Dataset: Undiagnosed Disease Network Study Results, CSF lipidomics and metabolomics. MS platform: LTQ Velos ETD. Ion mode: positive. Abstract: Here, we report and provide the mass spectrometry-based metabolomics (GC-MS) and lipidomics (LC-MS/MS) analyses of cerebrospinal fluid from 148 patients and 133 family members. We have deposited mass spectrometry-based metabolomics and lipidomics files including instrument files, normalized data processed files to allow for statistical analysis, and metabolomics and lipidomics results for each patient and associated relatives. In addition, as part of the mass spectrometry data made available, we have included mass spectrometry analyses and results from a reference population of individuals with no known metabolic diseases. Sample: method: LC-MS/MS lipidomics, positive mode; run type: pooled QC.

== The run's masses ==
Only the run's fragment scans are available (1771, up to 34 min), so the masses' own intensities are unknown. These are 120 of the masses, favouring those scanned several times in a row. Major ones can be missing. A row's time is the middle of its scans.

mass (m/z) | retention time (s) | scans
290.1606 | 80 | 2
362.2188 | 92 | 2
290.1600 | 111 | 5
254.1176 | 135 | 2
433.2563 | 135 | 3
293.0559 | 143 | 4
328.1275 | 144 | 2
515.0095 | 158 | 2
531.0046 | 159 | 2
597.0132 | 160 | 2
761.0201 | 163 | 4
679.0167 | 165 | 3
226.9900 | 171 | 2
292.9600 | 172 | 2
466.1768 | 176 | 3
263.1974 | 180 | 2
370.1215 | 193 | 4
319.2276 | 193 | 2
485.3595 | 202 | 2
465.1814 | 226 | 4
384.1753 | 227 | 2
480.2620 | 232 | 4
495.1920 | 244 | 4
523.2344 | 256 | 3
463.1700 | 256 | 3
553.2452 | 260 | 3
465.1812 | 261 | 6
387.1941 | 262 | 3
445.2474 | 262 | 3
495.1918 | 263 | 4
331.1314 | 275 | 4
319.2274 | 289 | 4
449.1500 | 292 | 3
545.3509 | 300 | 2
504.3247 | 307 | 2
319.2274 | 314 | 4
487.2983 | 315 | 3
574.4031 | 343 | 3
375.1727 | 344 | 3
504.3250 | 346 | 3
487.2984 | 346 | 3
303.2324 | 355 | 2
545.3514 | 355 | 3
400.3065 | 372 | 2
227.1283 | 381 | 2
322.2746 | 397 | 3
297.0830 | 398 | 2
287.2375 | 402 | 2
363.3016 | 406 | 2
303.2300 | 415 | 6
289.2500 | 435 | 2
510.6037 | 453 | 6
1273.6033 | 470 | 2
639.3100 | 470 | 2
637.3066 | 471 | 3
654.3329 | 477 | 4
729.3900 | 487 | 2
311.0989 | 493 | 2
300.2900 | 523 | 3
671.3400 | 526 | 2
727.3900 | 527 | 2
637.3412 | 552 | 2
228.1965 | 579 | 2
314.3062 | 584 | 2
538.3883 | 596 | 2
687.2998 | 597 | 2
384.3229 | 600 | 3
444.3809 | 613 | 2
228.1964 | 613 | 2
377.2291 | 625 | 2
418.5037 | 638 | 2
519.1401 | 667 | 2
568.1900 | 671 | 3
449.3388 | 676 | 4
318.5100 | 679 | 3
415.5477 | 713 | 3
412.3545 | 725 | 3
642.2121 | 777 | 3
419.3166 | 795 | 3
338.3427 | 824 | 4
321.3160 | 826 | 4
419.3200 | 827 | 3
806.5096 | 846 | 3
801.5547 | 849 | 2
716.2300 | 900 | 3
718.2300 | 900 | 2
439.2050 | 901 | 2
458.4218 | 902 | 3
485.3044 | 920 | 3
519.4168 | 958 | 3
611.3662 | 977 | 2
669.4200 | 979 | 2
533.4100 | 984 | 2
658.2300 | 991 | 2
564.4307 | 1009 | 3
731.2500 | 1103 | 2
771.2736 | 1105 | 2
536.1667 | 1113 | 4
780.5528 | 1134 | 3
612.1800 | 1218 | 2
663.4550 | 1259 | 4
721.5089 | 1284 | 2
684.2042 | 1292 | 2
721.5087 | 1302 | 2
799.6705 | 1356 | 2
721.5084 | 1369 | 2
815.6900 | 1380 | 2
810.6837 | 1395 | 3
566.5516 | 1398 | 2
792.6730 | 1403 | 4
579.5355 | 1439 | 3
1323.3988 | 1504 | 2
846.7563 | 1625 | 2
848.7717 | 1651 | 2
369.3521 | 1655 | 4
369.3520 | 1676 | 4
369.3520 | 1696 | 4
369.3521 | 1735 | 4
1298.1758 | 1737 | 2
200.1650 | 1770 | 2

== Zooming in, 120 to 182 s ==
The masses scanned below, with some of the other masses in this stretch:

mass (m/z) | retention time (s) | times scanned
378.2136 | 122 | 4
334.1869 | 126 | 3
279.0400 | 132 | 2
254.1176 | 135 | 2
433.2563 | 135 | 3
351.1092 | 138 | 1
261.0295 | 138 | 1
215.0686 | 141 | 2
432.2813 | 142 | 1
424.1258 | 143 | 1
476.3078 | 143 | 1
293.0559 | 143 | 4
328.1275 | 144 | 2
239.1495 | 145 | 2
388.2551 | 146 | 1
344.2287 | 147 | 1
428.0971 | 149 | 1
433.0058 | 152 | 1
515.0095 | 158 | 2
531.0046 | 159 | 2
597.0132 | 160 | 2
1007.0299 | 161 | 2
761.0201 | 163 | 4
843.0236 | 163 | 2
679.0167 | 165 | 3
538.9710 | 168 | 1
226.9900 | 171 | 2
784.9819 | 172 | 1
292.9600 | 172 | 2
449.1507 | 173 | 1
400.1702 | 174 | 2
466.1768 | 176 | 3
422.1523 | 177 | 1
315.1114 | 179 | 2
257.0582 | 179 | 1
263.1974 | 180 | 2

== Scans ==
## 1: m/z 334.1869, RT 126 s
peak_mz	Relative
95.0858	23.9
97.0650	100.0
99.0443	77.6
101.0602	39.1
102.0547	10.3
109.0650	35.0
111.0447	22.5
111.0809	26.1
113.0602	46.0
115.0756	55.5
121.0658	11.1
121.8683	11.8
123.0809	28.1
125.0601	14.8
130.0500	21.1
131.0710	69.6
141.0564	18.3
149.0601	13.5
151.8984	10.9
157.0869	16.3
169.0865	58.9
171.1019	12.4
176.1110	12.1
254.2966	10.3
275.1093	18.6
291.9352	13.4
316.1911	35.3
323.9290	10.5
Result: Ion formula C15H28NO7+; adduct and structure open. A better scan would help confirm this. (p = 0.95)

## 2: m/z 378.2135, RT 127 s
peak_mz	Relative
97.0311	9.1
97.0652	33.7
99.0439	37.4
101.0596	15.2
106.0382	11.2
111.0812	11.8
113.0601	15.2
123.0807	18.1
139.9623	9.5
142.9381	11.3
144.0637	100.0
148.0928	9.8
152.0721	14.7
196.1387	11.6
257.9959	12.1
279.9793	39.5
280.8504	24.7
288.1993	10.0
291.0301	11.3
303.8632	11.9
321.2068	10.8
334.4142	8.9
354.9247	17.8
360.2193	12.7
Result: Best ion formula, uncertain: C17H32NO8+. A better scan would help confirm this.

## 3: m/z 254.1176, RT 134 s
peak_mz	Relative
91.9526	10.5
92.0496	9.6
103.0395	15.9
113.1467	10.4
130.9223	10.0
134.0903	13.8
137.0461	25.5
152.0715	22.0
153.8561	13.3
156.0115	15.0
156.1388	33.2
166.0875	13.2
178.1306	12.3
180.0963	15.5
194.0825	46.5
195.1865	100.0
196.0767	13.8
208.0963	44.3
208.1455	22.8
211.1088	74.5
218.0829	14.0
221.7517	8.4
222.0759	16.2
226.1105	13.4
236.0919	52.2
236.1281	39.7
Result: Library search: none. No confident formula. Fragments with one fitting formula: 166.0875 C9H12NO2+, 156.1388 C9H18NO+, 152.0715 C8H10NO2+, 103.0395 C4H7O3+, 92.0496 C6H6N+.

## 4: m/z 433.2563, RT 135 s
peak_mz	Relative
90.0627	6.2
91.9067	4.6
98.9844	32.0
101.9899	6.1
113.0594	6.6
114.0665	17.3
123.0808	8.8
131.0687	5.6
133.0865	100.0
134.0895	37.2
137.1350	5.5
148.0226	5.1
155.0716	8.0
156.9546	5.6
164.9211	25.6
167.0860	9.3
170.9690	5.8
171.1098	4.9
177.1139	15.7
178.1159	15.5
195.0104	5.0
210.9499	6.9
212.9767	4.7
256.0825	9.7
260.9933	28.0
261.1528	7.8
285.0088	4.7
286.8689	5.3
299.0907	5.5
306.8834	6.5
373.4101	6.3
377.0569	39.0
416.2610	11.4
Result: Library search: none. No confident formula. Fragments with one fitting formula: 133.0865 C6H13O3+, 123.0808 C8H11O+, 114.0665 C4H8N3O+. Possible markers: 133.0865 (polyethylene glycol unit).

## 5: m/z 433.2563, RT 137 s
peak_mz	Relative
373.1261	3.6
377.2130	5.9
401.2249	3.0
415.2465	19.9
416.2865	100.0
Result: Best ion formula, uncertain: C23H38NaO6+. Some main peaks are unassigned, so the spectrum may be mixed.

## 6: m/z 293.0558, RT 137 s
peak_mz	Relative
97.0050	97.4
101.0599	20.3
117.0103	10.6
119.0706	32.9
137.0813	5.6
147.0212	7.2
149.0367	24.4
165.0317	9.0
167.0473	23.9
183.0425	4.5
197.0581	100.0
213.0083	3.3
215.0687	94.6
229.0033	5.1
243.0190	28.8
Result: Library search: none. Tentative formulas, best first: C7H19O8P2+ 0.27; C12H15NaO5P+ 0.10. Fragments with one fitting formula: 137.0813 C5H13O4+, 119.0706 C5H11O3+, 101.0599 C5H9O2+.

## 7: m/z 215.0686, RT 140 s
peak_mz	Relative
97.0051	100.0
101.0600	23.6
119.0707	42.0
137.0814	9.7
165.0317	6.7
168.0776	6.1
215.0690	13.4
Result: Best ion formula, uncertain: C6H16O6P+. (p = 0.68)

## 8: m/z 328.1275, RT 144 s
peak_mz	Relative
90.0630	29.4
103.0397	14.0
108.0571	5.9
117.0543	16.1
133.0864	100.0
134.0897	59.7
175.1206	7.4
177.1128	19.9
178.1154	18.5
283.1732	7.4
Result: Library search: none. No confident formula. Fragments with one fitting formula: 133.0864 C6H13O3+, 103.0397 C4H7O3+. Possible markers: 133.0864 (polyethylene glycol unit).

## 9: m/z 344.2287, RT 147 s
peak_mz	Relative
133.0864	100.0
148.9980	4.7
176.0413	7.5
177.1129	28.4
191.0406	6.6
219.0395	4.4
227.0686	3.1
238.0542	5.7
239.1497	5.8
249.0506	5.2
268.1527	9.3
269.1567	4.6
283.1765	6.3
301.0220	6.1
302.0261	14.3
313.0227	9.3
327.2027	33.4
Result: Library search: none. No confident formula. Neutral losses: NH3 to 327.2027. Fragments with one fitting formula: 133.0864 C6H13O3+. Possible markers: 133.0864 (polyethylene glycol unit).

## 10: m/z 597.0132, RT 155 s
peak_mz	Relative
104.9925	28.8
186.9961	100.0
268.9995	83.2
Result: Reads as salt cluster ion (C14H21O14Na8+). (p = 0.94)

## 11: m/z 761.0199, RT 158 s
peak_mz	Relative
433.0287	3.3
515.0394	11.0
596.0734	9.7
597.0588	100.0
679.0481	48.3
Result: Reads as salt cluster ion (C18H27O18Na10+). A better scan would help confirm this. (p = 0.84)

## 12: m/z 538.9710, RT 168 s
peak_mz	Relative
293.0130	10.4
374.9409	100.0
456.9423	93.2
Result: Likely inorganic or metal-containing ion. A better scan would help confirm this. (p = 0.78)

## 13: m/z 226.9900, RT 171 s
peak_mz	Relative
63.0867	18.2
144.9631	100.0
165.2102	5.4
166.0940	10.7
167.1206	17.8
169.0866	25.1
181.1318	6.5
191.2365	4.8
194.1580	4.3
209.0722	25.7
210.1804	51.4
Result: Likely inorganic or metal-containing ion. A better scan would help confirm this. (p = 0.77)

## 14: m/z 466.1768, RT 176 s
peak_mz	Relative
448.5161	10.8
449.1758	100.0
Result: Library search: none. Tentative formulas, best first: C28H24N3O4+ 0.30.

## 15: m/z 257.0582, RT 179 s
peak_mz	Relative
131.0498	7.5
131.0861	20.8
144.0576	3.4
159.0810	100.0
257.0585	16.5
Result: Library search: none. Tentative formulas, best first: C11H14O5P+ 0.56; C12H14ClO4+ 0.35; C13H14KO3+ 0.09. Top candidate: [M+H]+ of C11H13O5P. Neutral losses: H3PO4 to 159.0810. Fragments with one fitting formula: 131.0861 C10H11+.

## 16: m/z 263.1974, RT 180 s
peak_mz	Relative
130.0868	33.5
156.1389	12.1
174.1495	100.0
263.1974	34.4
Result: C12H27N2O4+; most likely C12H26N2O4 as [M+H]+. No structure assigned. (p = 0.98)

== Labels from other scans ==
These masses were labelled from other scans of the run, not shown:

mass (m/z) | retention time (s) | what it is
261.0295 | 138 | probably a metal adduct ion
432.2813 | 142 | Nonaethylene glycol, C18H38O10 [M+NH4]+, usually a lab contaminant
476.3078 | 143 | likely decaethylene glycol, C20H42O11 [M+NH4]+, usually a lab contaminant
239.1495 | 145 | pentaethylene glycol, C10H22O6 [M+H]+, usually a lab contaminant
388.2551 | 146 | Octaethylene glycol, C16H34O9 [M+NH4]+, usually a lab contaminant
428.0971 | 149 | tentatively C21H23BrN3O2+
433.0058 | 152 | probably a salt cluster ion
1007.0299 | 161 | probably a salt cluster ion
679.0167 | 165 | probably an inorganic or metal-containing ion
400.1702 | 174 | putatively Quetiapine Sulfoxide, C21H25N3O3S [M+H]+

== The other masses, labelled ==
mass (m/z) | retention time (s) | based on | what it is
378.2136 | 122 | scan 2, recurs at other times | tentatively C17H32NO8+ (perhaps background, or a peak's tail)
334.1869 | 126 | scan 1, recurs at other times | probably C15H28NO7+ (perhaps background, or a peak's tail)
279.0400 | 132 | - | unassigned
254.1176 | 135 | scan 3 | unassigned
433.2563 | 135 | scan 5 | tentatively C23H38NaO6+ (the spectrum may be mixed)
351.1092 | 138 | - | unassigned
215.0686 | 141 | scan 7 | tentatively C6H16O6P+
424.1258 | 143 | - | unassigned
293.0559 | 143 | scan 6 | unassigned
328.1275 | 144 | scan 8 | unassigned
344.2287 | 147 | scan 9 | unassigned
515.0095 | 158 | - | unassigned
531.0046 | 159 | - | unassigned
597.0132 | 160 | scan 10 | probably a salt cluster ion
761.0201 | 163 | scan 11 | probably a salt cluster ion
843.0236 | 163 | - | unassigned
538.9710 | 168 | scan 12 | probably an inorganic or metal-containing ion
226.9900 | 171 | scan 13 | probably an inorganic or metal-containing ion
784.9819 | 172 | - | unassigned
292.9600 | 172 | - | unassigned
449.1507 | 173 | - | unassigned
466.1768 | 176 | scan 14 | unassigned
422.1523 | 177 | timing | probably [M+Na]+ of the molecule that gives 400.1702 (putatively Quetiapine Sulfoxide)
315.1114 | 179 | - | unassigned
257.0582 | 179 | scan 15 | unassigned
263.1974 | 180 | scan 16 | probably C12H26N2O4 [M+H]+

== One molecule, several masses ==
- At 174 s, 2 masses probably come from one molecule, putatively Quetiapine Sulfoxide (C21H25N3O3S): 400.1702 [M+H]+ and 422.1523 [M+Na]+.